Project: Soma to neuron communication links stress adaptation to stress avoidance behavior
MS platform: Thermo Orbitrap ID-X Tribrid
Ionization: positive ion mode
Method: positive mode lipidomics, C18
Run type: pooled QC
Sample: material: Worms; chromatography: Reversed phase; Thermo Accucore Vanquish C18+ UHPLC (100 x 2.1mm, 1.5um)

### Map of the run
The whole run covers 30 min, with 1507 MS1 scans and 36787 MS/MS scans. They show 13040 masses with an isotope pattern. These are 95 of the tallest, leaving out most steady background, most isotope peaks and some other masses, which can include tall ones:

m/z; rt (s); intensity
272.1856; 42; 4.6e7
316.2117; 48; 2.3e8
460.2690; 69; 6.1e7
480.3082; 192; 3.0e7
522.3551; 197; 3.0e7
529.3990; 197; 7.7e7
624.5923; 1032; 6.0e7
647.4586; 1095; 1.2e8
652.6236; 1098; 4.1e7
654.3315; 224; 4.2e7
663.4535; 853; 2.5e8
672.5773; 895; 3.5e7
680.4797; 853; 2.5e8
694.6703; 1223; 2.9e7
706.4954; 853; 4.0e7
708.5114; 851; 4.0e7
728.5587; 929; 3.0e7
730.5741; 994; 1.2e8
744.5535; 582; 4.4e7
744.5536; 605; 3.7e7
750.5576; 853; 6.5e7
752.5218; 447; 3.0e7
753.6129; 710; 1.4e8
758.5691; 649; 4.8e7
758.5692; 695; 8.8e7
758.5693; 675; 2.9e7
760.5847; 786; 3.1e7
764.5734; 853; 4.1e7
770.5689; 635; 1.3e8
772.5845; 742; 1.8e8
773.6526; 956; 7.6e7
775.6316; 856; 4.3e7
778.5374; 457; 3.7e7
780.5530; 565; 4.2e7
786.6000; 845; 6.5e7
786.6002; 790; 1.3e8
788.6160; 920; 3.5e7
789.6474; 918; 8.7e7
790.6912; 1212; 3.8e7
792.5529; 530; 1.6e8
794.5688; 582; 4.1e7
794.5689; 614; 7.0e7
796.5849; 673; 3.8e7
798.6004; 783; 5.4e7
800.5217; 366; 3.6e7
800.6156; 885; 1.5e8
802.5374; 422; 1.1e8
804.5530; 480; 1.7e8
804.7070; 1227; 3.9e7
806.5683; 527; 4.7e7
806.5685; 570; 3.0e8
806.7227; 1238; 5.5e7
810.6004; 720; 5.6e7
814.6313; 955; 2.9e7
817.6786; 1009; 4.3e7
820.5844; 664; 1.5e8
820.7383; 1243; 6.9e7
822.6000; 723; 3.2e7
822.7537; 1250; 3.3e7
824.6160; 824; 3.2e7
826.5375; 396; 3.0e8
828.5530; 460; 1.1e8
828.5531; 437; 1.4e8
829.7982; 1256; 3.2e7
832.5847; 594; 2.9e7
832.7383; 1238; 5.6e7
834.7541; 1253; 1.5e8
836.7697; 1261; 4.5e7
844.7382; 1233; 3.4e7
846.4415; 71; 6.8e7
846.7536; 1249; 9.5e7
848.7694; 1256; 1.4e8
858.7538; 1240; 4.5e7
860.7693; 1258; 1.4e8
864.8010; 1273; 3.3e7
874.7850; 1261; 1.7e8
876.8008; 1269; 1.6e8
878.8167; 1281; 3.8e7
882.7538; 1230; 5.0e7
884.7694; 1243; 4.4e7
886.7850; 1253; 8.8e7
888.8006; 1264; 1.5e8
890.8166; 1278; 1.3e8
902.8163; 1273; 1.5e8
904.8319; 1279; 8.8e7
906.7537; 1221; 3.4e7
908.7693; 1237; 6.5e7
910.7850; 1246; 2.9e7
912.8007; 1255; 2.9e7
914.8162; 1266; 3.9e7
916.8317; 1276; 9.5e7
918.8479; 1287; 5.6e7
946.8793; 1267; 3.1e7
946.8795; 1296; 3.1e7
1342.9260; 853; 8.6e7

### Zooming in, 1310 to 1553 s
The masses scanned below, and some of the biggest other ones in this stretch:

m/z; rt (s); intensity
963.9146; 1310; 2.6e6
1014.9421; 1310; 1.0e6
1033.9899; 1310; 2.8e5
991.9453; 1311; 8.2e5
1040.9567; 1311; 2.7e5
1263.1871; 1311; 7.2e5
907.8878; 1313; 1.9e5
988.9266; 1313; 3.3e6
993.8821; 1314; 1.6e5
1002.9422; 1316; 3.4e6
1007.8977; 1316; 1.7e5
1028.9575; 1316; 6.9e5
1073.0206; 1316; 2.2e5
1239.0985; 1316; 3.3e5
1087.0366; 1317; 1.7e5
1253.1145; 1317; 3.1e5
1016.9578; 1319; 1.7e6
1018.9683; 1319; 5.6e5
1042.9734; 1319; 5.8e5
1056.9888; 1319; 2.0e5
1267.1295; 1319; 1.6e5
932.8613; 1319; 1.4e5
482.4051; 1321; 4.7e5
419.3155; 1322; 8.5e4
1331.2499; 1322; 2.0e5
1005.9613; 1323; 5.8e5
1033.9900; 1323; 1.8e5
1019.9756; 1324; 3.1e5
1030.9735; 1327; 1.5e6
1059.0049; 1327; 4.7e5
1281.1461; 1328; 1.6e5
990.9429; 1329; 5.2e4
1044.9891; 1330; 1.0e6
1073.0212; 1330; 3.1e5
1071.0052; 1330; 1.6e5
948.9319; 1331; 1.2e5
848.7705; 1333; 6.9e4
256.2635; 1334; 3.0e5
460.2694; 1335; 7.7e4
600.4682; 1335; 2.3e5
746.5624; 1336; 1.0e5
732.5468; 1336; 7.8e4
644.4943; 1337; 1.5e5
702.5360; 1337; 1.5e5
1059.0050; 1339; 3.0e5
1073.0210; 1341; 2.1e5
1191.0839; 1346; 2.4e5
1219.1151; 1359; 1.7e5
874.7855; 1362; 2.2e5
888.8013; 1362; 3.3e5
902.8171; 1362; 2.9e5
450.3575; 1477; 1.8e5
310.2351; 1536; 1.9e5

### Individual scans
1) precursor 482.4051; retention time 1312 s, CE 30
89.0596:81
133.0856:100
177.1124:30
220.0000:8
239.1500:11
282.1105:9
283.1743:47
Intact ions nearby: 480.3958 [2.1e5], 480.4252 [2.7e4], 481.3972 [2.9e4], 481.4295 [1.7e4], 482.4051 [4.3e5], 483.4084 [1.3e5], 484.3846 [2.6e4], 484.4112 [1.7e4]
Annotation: C25H56NO7+; most likely C25H52O7 as [M+NH4]+. No structure assigned. (p = 0.88).
Ranked candidates for C25H52O7 [M+NH4]+: CCCCCCCCCCCCCOCCOCCOCCOCCOCCOCCO 0.27; CCCCCCCCCCCC(C)OCCOCCOCCOCCOCCOCCO (in silico) 0.08; none of these 0.65
Fragment ions: 283.1743: C12H27O7+

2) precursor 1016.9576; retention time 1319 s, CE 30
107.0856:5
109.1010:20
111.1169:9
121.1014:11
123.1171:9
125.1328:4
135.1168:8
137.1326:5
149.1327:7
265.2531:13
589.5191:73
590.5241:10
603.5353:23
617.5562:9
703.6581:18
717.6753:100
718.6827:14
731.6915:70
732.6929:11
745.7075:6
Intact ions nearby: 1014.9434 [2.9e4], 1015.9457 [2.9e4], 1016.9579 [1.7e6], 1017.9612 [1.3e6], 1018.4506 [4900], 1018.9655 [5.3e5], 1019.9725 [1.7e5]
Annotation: [M+NH4]+ of TG 62:2, C65H122O6 (rule-based lipid annotation).
Fragment ions: 745.7075: C49H93O4+; 731.6915: C48H91O4+; 717.6753: C47H89O4+; 703.6581: C46H87O4+; 589.5191: C38H69O4+; 149.1327: C11H17+; 137.1326: C10H17+; 135.1168: C10H15+; 125.1328: C9H17+; 123.1171: C9H15+; 121.1014: C9H13+; 111.1169: C8H15+; 109.1010: C8H13+; 107.0856: C8H11+

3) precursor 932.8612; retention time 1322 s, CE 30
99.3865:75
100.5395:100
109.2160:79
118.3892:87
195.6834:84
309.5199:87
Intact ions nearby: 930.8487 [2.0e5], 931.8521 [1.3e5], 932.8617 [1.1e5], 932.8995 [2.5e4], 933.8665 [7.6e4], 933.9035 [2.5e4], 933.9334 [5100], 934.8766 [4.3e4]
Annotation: Tentative composition C59H114NO6+. A better scan would help confirm this. Some main peaks are unassigned, so the spectrum may be mixed.

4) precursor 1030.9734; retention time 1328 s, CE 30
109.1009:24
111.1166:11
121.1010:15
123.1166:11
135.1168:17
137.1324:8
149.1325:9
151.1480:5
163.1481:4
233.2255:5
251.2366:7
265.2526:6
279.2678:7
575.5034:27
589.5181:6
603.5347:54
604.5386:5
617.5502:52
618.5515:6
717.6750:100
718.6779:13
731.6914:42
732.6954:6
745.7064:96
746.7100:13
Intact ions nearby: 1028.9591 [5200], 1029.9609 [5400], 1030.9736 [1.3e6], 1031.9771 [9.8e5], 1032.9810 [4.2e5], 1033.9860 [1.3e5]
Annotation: C66H128NO6+; most likely C66H124O6 as [M+NH4]+. No structure assigned. (p = 0.98).
Fragment ions: 745.7064: C49H93O4+; 731.6914: C48H91O4+; 717.6750: C47H89O4+; 617.5502: C40H73O4+; 603.5347: C39H71O4+; 589.5181: C38H69O4+; 575.5034: C37H67O4+; 279.2678: C19H35O+; 265.2526: C18H33O+; 251.2366: C17H31O+; 233.2255: C17H29+; 163.1481: C12H19+; 151.1480: C11H19+; 149.1325: C11H17+; 137.1324: C10H17+; 135.1168: C10H15+; 123.1166: C9H15+; 121.1010: C9H13+; 111.1166: C8H15+; 109.1009: C8H13+

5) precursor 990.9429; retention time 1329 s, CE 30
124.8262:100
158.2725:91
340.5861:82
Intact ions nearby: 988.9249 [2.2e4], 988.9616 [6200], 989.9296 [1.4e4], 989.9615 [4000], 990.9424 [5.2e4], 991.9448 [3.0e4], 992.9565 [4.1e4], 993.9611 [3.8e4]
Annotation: Tentative composition C63H124NO6+. A better scan would help confirm this. Some main peaks are unassigned, so the spectrum may be mixed.

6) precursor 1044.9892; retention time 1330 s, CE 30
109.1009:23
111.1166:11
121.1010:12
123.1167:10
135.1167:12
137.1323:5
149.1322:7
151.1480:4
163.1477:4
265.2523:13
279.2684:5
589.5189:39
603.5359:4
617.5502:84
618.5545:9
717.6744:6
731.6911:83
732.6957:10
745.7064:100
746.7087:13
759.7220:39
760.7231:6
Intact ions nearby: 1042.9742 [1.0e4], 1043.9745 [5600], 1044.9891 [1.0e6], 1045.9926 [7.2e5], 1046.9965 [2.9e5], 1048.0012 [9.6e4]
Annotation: C67H130NO6+; most likely C67H126O6 as [M+NH4]+. No structure assigned. (p = 0.99).
Fragment ions: 759.7220: C50H95O4+; 745.7064: C49H93O4+; 731.6911: C48H91O4+; 717.6744: C47H89O4+; 617.5502: C40H73O4+; 589.5189: C38H69O4+; 279.2684: C19H35O+; 265.2523: C18H33O+; 163.1477: C12H19+; 151.1480: C11H19+; 149.1322: C11H17+; 137.1323: C10H17+; 135.1167: C10H15+; 123.1167: C9H15+; 121.1010: C9H13+; 111.1166: C8H15+; 109.1009: C8H13+

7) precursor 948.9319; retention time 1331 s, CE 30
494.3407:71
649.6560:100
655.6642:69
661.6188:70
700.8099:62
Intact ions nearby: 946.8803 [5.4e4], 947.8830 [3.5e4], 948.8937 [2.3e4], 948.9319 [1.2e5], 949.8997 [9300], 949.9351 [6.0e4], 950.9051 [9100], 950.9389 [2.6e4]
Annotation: Tentative composition C61H122NO5+.

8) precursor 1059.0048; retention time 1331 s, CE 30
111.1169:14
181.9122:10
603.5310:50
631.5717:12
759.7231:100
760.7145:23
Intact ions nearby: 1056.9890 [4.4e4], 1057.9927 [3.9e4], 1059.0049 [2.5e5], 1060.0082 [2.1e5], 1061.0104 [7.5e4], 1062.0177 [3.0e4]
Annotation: Composition C68H132NO6+; not identified further. (p = 0.98).
Fragment ions: 760.7145: C49H94NO4+; 759.7231: C50H95O4+; 111.1169: C8H15+

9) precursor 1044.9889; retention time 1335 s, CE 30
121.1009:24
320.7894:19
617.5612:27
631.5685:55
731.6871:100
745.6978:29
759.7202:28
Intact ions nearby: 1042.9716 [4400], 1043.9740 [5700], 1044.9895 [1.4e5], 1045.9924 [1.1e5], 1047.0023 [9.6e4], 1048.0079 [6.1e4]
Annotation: Composition C67H130NO6+; not identified further.

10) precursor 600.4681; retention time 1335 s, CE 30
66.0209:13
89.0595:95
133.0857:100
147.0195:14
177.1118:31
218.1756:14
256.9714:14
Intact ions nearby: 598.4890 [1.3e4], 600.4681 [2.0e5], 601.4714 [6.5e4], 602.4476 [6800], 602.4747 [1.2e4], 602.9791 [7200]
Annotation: Likely Polidocanol, CCCCCCCCCCCCOCCOCCOCCOCCOCCOCCOCCOCCOCCO or a close isomer (C30H62O10, [M+NH4]+). (p = 0.85).
Fragment ions: 218.1756: C11H24NO3+; 177.1118: C8H17O4+; 133.0857: C6H13O3+; 89.0595: C4H9O2+

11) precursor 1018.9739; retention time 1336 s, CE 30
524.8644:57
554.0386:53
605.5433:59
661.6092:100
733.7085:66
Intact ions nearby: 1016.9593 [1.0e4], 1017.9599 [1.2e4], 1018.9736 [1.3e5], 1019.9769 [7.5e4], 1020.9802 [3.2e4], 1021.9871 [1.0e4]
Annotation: Tentative composition C65H128NO6+.

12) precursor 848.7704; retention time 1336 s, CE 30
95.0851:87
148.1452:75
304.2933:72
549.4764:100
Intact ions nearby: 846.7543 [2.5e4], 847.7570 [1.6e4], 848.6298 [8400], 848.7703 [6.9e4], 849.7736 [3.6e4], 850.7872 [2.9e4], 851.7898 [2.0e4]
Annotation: Tentative composition C53H102NO6+.

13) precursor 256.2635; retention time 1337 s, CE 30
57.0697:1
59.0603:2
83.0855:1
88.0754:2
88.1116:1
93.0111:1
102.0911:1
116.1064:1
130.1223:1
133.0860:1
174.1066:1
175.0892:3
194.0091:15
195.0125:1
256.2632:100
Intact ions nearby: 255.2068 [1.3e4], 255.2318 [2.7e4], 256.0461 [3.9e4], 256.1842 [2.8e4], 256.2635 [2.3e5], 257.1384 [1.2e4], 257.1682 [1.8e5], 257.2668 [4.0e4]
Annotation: Tentative composition C16H34NO+.

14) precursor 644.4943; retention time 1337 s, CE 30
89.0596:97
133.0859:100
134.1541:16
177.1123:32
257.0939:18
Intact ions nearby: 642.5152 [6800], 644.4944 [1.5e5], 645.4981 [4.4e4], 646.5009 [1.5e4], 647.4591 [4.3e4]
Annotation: Tentatively CCCCCCCCCCCCOCCOCCOCCOCCOCCOCCOCCOCCOCCOCCO or a related isomer (C32H66O11, [M+NH4]+). (p = 0.52).
Fragment ions: 177.1123: C8H17O4+; 133.0859: C6H13O3+; 89.0596: C4H9O2+

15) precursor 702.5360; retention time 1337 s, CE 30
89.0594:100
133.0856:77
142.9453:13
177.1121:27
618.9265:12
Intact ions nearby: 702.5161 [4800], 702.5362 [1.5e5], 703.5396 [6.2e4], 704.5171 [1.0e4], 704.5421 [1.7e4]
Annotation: C35H76NO12+; most likely C35H72O12 as [M+NH4]+. No structure assigned. (p = 0.81). Class: Organooxygen compounds.
Ranked candidates for C35H72O12 [M+NH4]+: CCCCCCCCCCCCCOCCOCCOCCOCCOCCOCCOCCOCCOCCOCCOCCO 0.49; CC(C)CCCCCCCCCCOCCOCCOCCOCCOCCOCCOCCOCCOCCOCCOCCO 0.03; none of these 0.48
Fragment ions: 177.1121: C8H17O4+; 133.0856: C6H13O3+; 89.0594: C4H9O2+

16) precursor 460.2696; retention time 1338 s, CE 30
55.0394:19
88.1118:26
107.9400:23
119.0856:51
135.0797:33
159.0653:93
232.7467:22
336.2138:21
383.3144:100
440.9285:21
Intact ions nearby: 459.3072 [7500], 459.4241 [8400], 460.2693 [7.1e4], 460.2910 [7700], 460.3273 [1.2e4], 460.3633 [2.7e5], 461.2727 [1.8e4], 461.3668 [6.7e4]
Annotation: Small ions: 159.0653 C7H11O4+, 135.0797 C9H11O+, 119.0856 C9H11+, 88.1118 C5H14N+. The spectrum may be mixed.

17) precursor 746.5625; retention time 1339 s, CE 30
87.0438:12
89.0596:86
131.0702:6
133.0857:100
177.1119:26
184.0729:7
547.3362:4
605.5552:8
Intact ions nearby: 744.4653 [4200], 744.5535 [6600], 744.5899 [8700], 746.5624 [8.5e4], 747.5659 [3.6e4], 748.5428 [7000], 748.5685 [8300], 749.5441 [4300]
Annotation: Tentative composition C37H80NO13+. (p = 0.66).
Ranked candidates for C37H76O13 [M+NH4]+: CCCCCCCCCCCCCOCCOCCOCCOCCOCCOCCOCCOCCOCCOCCOCCOCCO 0.16; CCCCCCCCCCCC(C)OCCOCCOCCOCCOCCOCCOCCOCCOCCOCCOCCOCCO (in silico) 0.06; none of these 0.78
Fragment ions: 177.1119: C8H17O4+; 133.0857: C6H13O3+; 131.0702: C6H11O3+; 89.0596: C4H9O2+; 87.0438: C4H7O2+

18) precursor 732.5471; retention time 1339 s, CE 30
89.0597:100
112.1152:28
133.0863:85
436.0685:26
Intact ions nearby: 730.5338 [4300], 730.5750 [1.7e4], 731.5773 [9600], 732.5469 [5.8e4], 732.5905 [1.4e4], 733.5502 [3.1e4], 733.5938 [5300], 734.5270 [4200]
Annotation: C36H78NO13+; most likely C36H74O13 as [M+NH4]+. No structure assigned. (p = 0.72).
Ranked candidates for C36H74O13 [M+NH4]+: CCCCCCCCCCCCOCCOCCOCCOCCOCCOCCOCCOCCOCCOCCOCCOCCO 0.27; none of these 0.73
Fragment ions: 133.0863: C6H13O3+; 89.0597: C4H9O2+

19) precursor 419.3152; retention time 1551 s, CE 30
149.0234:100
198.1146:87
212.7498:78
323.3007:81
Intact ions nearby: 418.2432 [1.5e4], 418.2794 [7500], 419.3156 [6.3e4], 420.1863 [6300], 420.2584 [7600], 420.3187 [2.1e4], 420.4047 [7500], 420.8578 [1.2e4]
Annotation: Tentative composition C26H43O4+. A better scan would help confirm this. Some main peaks are unassigned, so the spectrum may be mixed.

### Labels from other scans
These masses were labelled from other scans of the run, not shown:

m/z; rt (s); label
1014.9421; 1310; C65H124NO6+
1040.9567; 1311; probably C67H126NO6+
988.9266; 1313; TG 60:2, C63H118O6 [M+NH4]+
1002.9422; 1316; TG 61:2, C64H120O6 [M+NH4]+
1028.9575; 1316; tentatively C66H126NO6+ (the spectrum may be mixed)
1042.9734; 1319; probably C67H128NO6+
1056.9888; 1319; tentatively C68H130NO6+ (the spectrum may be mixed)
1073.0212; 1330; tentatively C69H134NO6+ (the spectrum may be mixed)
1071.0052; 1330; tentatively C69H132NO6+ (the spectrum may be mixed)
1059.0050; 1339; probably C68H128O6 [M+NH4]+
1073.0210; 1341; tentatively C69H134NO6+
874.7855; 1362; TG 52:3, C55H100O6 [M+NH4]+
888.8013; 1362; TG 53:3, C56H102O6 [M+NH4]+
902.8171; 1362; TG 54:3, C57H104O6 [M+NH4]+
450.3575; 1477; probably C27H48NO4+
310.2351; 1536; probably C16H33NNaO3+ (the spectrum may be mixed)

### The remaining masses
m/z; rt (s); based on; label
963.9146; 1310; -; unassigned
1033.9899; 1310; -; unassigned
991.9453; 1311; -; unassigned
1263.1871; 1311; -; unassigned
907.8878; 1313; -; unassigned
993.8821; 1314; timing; probably [M+Na]+ of the molecule that gives 988.9266 (TG 60:2)
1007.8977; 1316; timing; probably [M+Na]+ of the molecule that gives 1002.9422 (TG 61:2)
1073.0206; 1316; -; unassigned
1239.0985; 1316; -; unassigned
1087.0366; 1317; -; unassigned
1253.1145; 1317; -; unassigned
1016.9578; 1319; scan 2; TG 62:2, C65H122O6 [M+NH4]+
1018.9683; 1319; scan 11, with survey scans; probably an isotope peak of 1016.9578, and not the ion that its scan alone suggests
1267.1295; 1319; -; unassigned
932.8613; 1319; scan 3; tentatively C59H114NO6+ (the spectrum may be mixed)
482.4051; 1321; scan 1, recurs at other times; probably C25H52O7 [M+NH4]+ (perhaps background, or a peak's tail)
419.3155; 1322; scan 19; tentatively C26H43O4+ (the spectrum may be mixed)
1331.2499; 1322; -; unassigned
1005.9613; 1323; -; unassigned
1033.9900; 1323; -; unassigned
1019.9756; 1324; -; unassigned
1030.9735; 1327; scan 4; probably C66H124O6 [M+NH4]+
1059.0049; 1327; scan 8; C68H132NO6+
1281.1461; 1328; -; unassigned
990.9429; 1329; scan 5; tentatively C63H124NO6+ (the spectrum may be mixed)
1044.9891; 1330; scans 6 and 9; probably C67H126O6 [M+NH4]+
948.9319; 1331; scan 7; tentatively C61H122NO5+
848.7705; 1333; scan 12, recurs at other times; tentatively C53H102NO6+ (perhaps background, or a peak's tail)
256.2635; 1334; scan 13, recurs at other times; tentatively C16H34NO+ (perhaps background, or a peak's tail)
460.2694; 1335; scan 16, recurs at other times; unassigned (perhaps background, or a peak's tail)
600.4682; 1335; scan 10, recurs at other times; likely Polidocanol or an isomer, C30H62O10 [M+NH4]+, usually a lab contaminant (perhaps background, or a peak's tail)
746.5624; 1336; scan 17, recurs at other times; tentatively C37H80NO13+ (perhaps background, or a peak's tail)
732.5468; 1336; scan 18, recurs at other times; probably C36H74O13 [M+NH4]+ (perhaps background, or a peak's tail)
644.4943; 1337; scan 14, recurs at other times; tentatively CCCCCCCCCCCCOCCOCCOCCOCCOCCOCCOCCOCCOCCOCCO or an isomer, C32H66O11 [M+NH4]+, usually a lab contaminant (perhaps background, or a peak's tail)
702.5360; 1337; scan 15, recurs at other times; probably C35H72O12 [M+NH4]+ (perhaps background, or a peak's tail)
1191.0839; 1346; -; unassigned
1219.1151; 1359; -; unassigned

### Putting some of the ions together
- At 1313 s, 2 masses probably come from one molecule, TG 60:2 (C63H118O6): 988.9266 [M+NH4]+ and 993.8821 [M+Na]+.
- At 1316 s, 2 masses probably come from one molecule, TG 61:2 (C64H120O6): 1002.9422 [M+NH4]+ and 1007.8977 [M+Na]+.